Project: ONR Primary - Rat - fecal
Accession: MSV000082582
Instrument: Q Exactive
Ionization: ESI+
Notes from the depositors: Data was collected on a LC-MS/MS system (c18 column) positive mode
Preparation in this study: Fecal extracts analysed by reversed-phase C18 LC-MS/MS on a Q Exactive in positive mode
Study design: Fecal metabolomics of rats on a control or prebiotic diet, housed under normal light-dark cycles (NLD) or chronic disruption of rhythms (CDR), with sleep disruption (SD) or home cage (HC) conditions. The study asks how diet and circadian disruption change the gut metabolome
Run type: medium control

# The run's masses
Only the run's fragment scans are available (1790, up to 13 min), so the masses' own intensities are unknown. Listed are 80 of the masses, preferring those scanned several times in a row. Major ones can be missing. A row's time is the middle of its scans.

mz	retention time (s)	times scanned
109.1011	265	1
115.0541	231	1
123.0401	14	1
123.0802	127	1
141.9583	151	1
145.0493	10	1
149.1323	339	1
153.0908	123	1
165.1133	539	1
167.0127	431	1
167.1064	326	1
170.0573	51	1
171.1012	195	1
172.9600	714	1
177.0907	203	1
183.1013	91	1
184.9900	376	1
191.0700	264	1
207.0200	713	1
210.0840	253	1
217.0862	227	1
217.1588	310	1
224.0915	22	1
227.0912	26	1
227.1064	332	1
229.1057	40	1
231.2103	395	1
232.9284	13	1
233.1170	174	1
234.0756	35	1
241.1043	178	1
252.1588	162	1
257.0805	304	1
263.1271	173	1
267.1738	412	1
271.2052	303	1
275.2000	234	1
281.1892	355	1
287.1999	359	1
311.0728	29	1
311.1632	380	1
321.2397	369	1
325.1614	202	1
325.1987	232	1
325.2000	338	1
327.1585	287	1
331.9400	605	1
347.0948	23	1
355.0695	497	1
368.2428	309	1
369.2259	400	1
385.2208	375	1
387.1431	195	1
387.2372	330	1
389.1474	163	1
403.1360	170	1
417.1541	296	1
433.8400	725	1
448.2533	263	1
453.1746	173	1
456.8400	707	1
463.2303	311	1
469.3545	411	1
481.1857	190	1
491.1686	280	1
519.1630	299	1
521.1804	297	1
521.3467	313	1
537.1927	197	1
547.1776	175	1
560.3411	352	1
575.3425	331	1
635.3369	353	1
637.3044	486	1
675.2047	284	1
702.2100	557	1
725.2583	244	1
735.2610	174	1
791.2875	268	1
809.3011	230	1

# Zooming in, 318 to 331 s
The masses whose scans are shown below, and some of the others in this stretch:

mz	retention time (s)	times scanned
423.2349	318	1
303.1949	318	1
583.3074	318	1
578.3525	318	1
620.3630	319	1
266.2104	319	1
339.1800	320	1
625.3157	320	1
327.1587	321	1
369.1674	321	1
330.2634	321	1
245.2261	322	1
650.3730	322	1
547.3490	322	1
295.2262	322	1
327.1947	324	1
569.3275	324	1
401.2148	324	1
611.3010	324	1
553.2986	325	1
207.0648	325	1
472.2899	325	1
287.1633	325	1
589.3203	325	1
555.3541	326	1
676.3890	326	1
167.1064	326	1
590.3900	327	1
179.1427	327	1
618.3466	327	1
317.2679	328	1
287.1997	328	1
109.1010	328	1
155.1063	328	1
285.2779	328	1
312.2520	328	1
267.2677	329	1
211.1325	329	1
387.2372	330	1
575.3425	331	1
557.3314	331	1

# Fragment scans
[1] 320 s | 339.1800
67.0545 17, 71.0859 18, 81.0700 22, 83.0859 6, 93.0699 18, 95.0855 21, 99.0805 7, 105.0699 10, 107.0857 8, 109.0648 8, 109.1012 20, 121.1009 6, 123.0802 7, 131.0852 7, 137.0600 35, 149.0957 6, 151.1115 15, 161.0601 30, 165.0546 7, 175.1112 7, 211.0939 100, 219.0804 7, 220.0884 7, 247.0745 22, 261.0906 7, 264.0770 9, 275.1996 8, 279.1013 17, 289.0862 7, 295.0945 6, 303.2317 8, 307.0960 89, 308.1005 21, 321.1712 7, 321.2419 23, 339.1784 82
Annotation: Small ions: 151.1115 C10H15O+, 149.0957 C10H13O+, 137.0600 C8H9O2+, 131.0852 C10H11+, 123.0802 C8H11O+, 121.1009 C9H13+, 109.1012 C8H13+, 109.0648 C7H9O+, 107.0857 C8H11+, 105.0699 C8H9+, 99.0805 C6H11O+, 95.0855 C7H11+, 93.0699 C7H9+, 83.0859 C6H11+, 81.0700 C6H9+, 71.0859 C5H11+, 67.0545 C5H7+.

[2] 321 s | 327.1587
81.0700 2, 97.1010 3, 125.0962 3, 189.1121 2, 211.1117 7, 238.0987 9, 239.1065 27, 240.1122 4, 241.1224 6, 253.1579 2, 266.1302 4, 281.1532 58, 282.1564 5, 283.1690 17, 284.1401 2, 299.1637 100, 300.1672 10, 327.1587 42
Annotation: Composition C20H23O4+; not identified further. (p = 1.00).
Assigned peaks:
211.1117: C15H15O+
239.1065: C16H15O2+ loss of C4H8O2
241.1224: C16H17O2+ loss of C4H6O2
281.1532: C19H21O2+ loss of CH2O2
283.1690: C19H23O2+ loss of CO2
299.1637: C19H23O3+ loss of CO
327.1587: C20H23O4+ precursor

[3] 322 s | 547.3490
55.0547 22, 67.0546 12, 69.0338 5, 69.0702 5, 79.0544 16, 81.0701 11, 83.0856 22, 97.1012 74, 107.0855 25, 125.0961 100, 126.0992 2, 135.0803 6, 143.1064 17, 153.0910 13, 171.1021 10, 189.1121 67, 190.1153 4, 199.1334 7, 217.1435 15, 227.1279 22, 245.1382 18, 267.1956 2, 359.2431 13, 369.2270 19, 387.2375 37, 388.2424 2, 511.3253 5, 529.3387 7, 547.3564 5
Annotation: Ion C28H51O10+, likely [M+H]+ of C28H50O10; structure open. (p = 0.84).
Assigned peaks:
55.0547: C4H7+
67.0546: C5H7+
69.0338: C4H5O+
69.0702: C5H9+
79.0544: C6H7+
81.0701: C6H9+
83.0856: C6H11+
97.1012: C7H13+
107.0855: C8H11+
125.0961: C8H13O+
135.0803: C9H11O+
143.1064: C8H15O2+
153.0910: C9H13O2+
171.1021: C9H15O3+
189.1121: C9H17O4+
199.1334: C11H19O3+
217.1435: C11H21O4+
227.1279: C12H19O4+
245.1382: C12H21O5+
359.2431: C19H35O6+
369.2270: C20H33O6+
387.2375: C20H35O7+
511.3253: C28H47O8+ loss of 2 H2O
529.3387: C28H49O9+ loss of H2O

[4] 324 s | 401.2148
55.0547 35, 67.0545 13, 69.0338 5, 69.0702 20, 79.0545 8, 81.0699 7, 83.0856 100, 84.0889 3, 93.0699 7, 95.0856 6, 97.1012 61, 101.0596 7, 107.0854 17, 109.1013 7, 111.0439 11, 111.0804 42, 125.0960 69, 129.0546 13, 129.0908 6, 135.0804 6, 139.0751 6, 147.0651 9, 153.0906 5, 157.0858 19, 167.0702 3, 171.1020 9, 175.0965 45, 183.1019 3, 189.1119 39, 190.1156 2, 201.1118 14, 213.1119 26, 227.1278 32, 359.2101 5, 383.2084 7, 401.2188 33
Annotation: Best ion formula, uncertain: C20H33O8+. (p = 0.70).
Assigned peaks:
55.0547: C4H7+
67.0545: C5H7+
69.0338: C4H5O+
69.0702: C5H9+
79.0545: C6H7+
81.0699: C6H9+
83.0856: C6H11+
93.0699: C7H9+
95.0856: C7H11+
97.1012: C7H13+
101.0596: C5H9O2+
107.0854: C8H11+
109.1013: C8H13+
111.0439: C6H7O2+
111.0804: C7H11O+
125.0960: C8H13O+
129.0546: C6H9O3+
129.0908: C7H13O2+
135.0804: C9H11O+
139.0751: C8H11O2+
147.0651: C6H11O4+
153.0906: C9H13O2+
157.0858: C8H13O3+
171.1020: C9H15O3+
175.0965: C8H15O4+
189.1119: C9H17O4+
201.1118: C10H17O4+
213.1119: C11H17O4+
227.1278: C12H19O4+
401.2188: C20H33O8+ precursor

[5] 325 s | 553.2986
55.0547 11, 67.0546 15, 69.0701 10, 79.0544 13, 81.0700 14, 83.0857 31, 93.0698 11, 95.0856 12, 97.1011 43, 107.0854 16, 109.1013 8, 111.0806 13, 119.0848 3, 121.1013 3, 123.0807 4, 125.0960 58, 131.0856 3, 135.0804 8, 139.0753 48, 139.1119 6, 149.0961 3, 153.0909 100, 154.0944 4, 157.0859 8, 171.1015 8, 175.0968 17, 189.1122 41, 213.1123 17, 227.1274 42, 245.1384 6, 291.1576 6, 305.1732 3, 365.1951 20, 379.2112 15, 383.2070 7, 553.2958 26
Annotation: Tentative formulas, best first: C29H45O10+, score 0.89. Assuming C29H45O10+: assigned product ions: 383.2070 C20H31O7+, 379.2112 C21H31O6+, 365.1951 C20H29O6+, 245.1384 C12H21O5+, 227.1274 C12H19O4+, 213.1123 C11H17O4+, 189.1122 C9H17O4+, 175.0968 C8H15O4+, 171.1015 C9H15O3+, 157.0859 C8H13O3+, 153.0909 C9H13O2+, 139.1119 C9H15O+, 139.0753 C8H11O2+, 135.0804 C9H11O+, 125.0960 C8H13O+, 111.0806 C7H11O+, 109.1013 C8H13+, 107.0854 C8H11+, 97.1011 C7H13+, 95.0856 C7H11+, 93.0698 C7H9+, 83.0857 C6H11+, 81.0700 C6H9+, 79.0544 C6H7+, 69.0701 C5H9+, 67.0546 C5H7+, 55.0547 C4H7+.

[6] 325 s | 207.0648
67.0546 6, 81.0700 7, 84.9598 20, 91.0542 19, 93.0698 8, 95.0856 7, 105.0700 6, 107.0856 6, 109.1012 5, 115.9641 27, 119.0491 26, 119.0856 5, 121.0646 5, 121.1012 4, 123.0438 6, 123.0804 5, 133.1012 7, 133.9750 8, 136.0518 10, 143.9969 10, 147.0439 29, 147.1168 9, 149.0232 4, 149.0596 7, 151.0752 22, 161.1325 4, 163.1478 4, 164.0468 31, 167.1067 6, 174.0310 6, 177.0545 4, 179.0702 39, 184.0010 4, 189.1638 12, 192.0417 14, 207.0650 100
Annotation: Ion C11H11O4+, likely [M+H]+ of C11H10O4; structure open. (p = 0.92).
Assigned peaks:
67.0546: C5H7+
91.0542: C7H7+
93.0698: C7H9+
105.0700: C8H9+
107.0856: C8H11+ loss of C3O4
119.0491: C8H7O+ loss of C3H4O3
119.0856: C9H11+ loss of C2O4
121.0646: C8H9O+ loss of C3H2O3
123.0438: C7H7O2+ loss of C4H4O2
123.0804: C8H11O+ loss of C3O3
136.0518: C8H8O2+•
147.0439: C9H7O2+ loss of C2H4O2
149.0232: C8H5O3+ loss of C3H6O
149.0596: C9H9O2+ loss of C2H2O2
151.0752: C9H11O2+ loss of C2O2
164.0468: C9H8O3+•
174.0310: C10H6O3+•
177.0545: C10H9O3+ loss of CH2O
179.0702: C10H11O3+ loss of CO
192.0417: C10H8O4+•
207.0650: C11H11O4+ precursor

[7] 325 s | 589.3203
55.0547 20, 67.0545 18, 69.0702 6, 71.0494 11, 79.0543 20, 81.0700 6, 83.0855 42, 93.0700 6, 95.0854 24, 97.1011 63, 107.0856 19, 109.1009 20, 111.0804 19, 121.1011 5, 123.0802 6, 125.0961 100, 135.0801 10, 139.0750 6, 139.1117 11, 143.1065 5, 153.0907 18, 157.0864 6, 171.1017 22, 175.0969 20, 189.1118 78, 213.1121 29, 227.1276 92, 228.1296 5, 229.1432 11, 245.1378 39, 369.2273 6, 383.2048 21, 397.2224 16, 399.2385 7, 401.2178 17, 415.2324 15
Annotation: Best ion formula, uncertain: C29H49O12+.
Assigned peaks:
55.0547: C4H7+
67.0545: C5H7+
69.0702: C5H9+
71.0494: C4H7O+
79.0543: C6H7+
81.0700: C6H9+
83.0855: C6H11+
93.0700: C7H9+
95.0854: C7H11+
97.1011: C7H13+
107.0856: C8H11+
109.1009: C8H13+
111.0804: C7H11O+
121.1011: C9H13+
123.0802: C8H11O+
125.0961: C8H13O+
135.0801: C9H11O+
139.0750: C8H11O2+
139.1117: C9H15O+
143.1065: C8H15O2+
153.0907: C9H13O2+
157.0864: C8H13O3+
171.1017: C9H15O3+
175.0969: C8H15O4+
189.1118: C9H17O4+
213.1121: C11H17O4+
227.1276: C12H19O4+
229.1432: C12H21O4+
245.1378: C12H21O5+
369.2273: C20H33O6+
397.2224: C21H33O7+
399.2385: C21H35O7+
401.2178: C20H33O8+
415.2324: C21H35O8+

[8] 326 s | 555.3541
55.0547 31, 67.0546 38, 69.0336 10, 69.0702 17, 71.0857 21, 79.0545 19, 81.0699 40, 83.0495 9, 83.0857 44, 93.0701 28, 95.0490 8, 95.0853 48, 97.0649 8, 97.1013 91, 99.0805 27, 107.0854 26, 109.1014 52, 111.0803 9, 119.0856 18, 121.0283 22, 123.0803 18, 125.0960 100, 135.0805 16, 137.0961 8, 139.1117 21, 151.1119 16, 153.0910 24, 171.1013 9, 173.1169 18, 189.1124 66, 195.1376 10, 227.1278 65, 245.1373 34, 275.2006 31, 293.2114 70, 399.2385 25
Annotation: Best ion formula, uncertain: C30H51O9+. (p = 0.78).
Assigned peaks:
55.0547: C4H7+
67.0546: C5H7+
69.0336: C4H5O+
69.0702: C5H9+
71.0857: C5H11+
79.0545: C6H7+
81.0699: C6H9+
83.0495: C5H7O+
83.0857: C6H11+
93.0701: C7H9+
95.0490: C6H7O+
95.0853: C7H11+
97.0649: C6H9O+
97.1013: C7H13+
99.0805: C6H11O+
107.0854: C8H11+
109.1014: C8H13+
111.0803: C7H11O+
119.0856: C9H11+
121.0283: C7H5O2+
123.0803: C8H11O+
125.0960: C8H13O+
135.0805: C9H11O+
137.0961: C9H13O+
139.1117: C9H15O+
151.1119: C10H15O+
153.0910: C9H13O2+
171.1013: C9H15O3+
173.1169: C9H17O3+
189.1124: C9H17O4+
195.1376: C12H19O2+
227.1278: C12H19O4+
245.1373: C12H21O5+
275.2006: C18H27O2+
293.2114: C18H29O3+
399.2385: C21H35O7+

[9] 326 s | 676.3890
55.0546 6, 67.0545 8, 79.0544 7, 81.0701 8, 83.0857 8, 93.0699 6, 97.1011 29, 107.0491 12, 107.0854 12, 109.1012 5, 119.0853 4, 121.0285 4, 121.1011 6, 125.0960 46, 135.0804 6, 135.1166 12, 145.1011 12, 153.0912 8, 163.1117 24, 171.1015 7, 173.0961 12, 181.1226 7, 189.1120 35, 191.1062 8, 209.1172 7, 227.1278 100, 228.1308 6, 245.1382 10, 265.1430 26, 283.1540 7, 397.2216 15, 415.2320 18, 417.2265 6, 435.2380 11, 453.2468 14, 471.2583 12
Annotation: Tentative formulas, best first: C33H58NO13+, score 0.71. If right, neutral C33H54O13, [M+NH4]+. Assuming C33H58NO13+: peaks explained: 471.2583 C24H39O9+, 453.2468 C24H37O8+, 415.2320 C21H35O8+, 397.2216 C21H33O7+, 283.1540 C15H23O5+, 265.1430 C15H21O4+, 245.1382 C12H21O5+, 227.1278 C12H19O4+, 209.1172 C12H17O3+, 191.1062 C12H15O2+, 189.1120 C9H17O4+, 181.1226 C11H17O2+, 173.0961 C12H13O+, 171.1015 C9H15O3+, 163.1117 C11H15O+, 153.0912 C9H13O2+, 145.1011 C11H13+, 135.1166 C10H15+, 135.0804 C9H11O+, 125.0960 C8H13O+, 121.1011 C9H13+, 121.0285 C7H5O2+, 119.0853 C9H11+, 109.1012 C8H13+, 107.0854 C8H11+, 107.0491 C7H7O+, 97.1011 C7H13+, 93.0699 C7H9+, 83.0857 C6H11+, 81.0701 C6H9+, 79.0544 C6H7+, 67.0545 C5H7+, 55.0546 C4H7+.

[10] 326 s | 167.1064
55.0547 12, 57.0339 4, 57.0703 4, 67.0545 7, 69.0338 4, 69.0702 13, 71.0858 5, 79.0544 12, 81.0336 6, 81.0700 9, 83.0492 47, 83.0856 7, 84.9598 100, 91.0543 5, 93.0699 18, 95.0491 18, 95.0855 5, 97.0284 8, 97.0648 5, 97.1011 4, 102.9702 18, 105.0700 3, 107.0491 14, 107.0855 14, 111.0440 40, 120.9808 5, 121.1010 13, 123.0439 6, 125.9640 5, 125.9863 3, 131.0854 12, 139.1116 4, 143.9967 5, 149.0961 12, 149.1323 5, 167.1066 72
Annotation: Ion C10H15O2+, likely [M+H]+ of C10H14O2; structure open. (p = 0.83).
Assigned peaks:
55.0547: C4H7+
57.0339: C3H5O+
57.0703: C4H9+
67.0545: C5H7+
69.0338: C4H5O+ loss of C6H10O
69.0702: C5H9+ loss of C5H6O2
71.0858: C5H11+ loss of C5H4O2
79.0544: C6H7+ loss of C4H8O2
81.0336: C5H5O+ loss of C5H10O
81.0700: C6H9+ loss of C4H6O2
83.0492: C5H7O+ loss of C5H8O
83.0856: C6H11+ loss of C4H4O2
91.0543: C7H7+ loss of C3H8O2
93.0699: C7H9+ loss of C3H6O2
95.0491: C6H7O+ loss of C4H8O
95.0855: C7H11+ loss of C3H4O2
97.0284: C5H5O2+ loss of C5H10
97.0648: C6H9O+ loss of C4H6O
107.0491: C7H7O+ loss of C3H8O
107.0855: C8H11+ loss of C2H4O2
111.0440: C6H7O2+ loss of C4H8
121.1010: C9H13+ loss of CH2O2
123.0439: C7H7O2+ loss of C3H8
131.0854: C10H11+ loss of 2 H2O
139.1116: C9H15O+ loss of CO
149.0961: C10H13O+ loss of H2O
167.1066: C10H15O2+ precursor

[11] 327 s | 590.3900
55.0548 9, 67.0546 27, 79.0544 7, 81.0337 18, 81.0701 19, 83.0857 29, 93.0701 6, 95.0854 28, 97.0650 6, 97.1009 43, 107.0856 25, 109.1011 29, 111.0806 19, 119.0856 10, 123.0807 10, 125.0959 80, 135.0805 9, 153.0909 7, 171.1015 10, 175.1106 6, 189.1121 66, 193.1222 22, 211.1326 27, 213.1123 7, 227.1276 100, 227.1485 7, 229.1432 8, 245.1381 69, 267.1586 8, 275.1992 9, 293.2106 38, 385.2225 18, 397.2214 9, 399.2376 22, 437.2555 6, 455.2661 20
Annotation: Small ions: 171.1015 C9H15O3+, 135.0805 C9H11O+, 125.0959 C8H13O+, 123.0807 C8H11O+, 119.0856 C9H11+, 111.0806 C7H11O+, 109.1011 C8H13+, 107.0856 C8H11+, 97.1009 C7H13+, 97.0650 C6H9O+, 95.0854 C7H11+, 93.0701 C7H9+, 83.0857 C6H11+, 81.0701 C6H9+, 81.0337 C5H5O+, 79.0544 C6H7+, 67.0546 C5H7+, 55.0548 C4H7+. Tentative formulas, best first: C30H56NO10+, score 0.29.

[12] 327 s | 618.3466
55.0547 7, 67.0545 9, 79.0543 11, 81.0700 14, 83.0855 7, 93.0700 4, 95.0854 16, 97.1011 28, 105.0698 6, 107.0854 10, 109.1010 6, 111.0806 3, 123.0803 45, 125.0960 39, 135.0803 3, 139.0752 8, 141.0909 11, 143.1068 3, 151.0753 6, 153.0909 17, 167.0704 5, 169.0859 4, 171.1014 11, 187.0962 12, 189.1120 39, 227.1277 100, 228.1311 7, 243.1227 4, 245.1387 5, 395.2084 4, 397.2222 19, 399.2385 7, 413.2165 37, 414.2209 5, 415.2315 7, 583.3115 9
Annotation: Tentative formulas, best first: C30H52NO12+, score 0.74. Assuming C30H52NO12+: fragment formulas: 583.3115 C30H47O11+, 415.2315 C21H35O8+, 413.2165 C21H33O8+, 399.2385 C21H35O7+, 397.2222 C21H33O7+, 245.1387 C12H21O5+, 227.1277 C12H19O4+, 189.1120 C9H17O4+, 187.0962 C9H15O4+, 171.1014 C9H15O3+, 167.0704 C9H11O3+, 153.0909 C9H13O2+, 151.0753 C9H11O2+, 141.0909 C8H13O2+, 139.0752 C8H11O2+, 125.0960 C8H13O+, 123.0803 C8H11O+, 109.1010 C8H13+, 107.0854 C8H11+, 105.0698 C8H9+, 97.1011 C7H13+, 95.0854 C7H11+, 93.0700 C7H9+, 83.0855 C6H11+, 81.0700 C6H9+, 79.0543 C6H7+, 67.0545 C5H7+, 55.0547 C4H7+.

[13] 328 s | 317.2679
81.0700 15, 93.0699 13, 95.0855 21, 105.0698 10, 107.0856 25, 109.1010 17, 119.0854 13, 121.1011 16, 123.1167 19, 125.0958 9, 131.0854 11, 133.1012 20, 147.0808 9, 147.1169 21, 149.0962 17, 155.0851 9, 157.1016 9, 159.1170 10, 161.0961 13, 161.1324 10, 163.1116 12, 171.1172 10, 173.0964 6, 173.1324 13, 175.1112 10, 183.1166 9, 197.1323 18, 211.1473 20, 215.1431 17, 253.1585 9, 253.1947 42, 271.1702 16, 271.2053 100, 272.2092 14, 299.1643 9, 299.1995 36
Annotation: Best ion formula, uncertain: C18H37O4+. This scan alone may not settle the call.

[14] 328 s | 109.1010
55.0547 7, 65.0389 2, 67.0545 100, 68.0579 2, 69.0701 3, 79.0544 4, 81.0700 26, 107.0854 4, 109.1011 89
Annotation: Composition C8H13+; not identified further. (p = 1.00).
Assigned peaks:
55.0547: C4H7+ loss of C4H6
67.0545: C5H7+ loss of C3H6
81.0700: C6H9+ loss of C2H4
109.1011: C8H13+ precursor

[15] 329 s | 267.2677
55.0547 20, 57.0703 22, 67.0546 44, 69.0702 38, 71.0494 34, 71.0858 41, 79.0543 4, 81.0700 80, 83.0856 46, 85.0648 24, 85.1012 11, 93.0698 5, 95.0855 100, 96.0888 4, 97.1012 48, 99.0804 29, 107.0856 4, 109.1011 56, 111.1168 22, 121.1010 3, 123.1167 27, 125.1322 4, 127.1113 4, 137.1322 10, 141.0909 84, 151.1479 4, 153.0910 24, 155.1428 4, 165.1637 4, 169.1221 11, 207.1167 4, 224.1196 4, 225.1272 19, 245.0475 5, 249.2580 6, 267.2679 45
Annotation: Composition C18H35O+; not identified further. (p = 1.00). Likely class: Fatty Acyls.
Assigned peaks:
55.0547: C4H7+
57.0703: C4H9+
67.0546: C5H7+
69.0702: C5H9+
71.0494: C4H7O+
71.0858: C5H11+
81.0700: C6H9+
83.0856: C6H11+
85.0648: C5H9O+
85.1012: C6H13+
93.0698: C7H9+
95.0855: C7H11+
97.1012: C7H13+
99.0804: C6H11O+
107.0856: C8H11+
109.1011: C8H13+
111.1168: C8H15+
123.1167: C9H15+
137.1322: C10H17+
151.1479: C11H19+
155.1428: C10H19O+
165.1637: C12H21+
249.2580: C18H33+ loss of H2O
267.2679: C18H35O+ precursor

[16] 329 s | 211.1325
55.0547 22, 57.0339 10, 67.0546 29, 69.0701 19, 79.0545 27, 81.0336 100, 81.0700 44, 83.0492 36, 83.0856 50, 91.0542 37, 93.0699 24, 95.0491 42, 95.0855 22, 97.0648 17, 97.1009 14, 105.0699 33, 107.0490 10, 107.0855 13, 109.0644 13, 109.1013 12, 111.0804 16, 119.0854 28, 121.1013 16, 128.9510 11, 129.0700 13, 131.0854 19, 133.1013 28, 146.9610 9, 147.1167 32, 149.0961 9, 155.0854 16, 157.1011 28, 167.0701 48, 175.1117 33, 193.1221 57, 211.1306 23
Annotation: Composition C12H19O3+; not identified further. (p = 1.00).
Assigned peaks:
55.0547: C4H7+
57.0339: C3H5O+
67.0546: C5H7+
69.0701: C5H9+
79.0545: C6H7+
81.0336: C5H5O+
81.0700: C6H9+
83.0492: C5H7O+
83.0856: C6H11+
91.0542: C7H7+
93.0699: C7H9+
95.0491: C6H7O+
95.0855: C7H11+
97.0648: C6H9O+
97.1009: C7H13+
105.0699: C8H9+
107.0490: C7H7O+
107.0855: C8H11+
109.0644: C7H9O+
109.1013: C8H13+
111.0804: C7H11O+
119.0854: C9H11+ loss of C3H8O3
121.1013: C9H13+ loss of C3H6O3
129.0700: C10H9+
131.0854: C10H11+
133.1013: C10H13+ loss of C2H6O3
147.1167: C11H15+ loss of CH2O2 + H2O
149.0961: C10H13O+ loss of C2H6O2
157.1011: C12H13+ loss of 3 H2O
167.0701: C9H11O3+ loss of C3H8
175.1117: C12H15O+ loss of 2 H2O
193.1221: C12H17O2+ loss of H2O
211.1306: C12H19O3+ precursor

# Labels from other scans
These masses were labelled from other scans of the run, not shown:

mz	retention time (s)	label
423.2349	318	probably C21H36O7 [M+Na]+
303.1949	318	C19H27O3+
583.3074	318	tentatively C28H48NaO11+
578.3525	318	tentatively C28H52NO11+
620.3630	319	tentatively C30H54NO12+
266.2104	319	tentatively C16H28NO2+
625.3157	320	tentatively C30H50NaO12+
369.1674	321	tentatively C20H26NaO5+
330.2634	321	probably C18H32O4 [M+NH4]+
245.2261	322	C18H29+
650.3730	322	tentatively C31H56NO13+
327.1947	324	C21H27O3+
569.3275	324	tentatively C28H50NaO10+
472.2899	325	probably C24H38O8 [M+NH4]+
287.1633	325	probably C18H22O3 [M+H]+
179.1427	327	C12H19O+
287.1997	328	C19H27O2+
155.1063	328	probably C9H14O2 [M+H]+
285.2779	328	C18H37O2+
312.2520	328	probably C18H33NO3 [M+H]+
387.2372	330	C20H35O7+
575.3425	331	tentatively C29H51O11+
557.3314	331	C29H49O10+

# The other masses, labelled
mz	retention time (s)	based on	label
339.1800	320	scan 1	not assigned
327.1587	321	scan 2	C20H23O4+
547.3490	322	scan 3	probably C28H50O10 [M+H]+
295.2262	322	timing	probably [M+H-H2O]+ of the molecule that gives 330.2634 (C18H32O4)
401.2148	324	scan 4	tentatively C20H33O8+
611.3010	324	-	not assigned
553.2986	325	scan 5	not assigned
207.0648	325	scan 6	probably C11H10O4 [M+H]+
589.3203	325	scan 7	tentatively C29H49O12+
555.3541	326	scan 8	tentatively C30H51O9+
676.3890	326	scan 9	not assigned
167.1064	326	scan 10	probably C10H14O2 [M+H]+
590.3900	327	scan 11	not assigned
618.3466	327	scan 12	not assigned
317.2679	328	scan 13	tentatively C18H37O4+
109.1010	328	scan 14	C8H13+
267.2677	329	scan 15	C18H35O+
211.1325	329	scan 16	C12H19O3+

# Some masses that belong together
- At 321 s, 2 masses probably come from one molecule, C18H32O4: 330.2634 [M+NH4]+ and 295.2262 [M+H-H2O]+.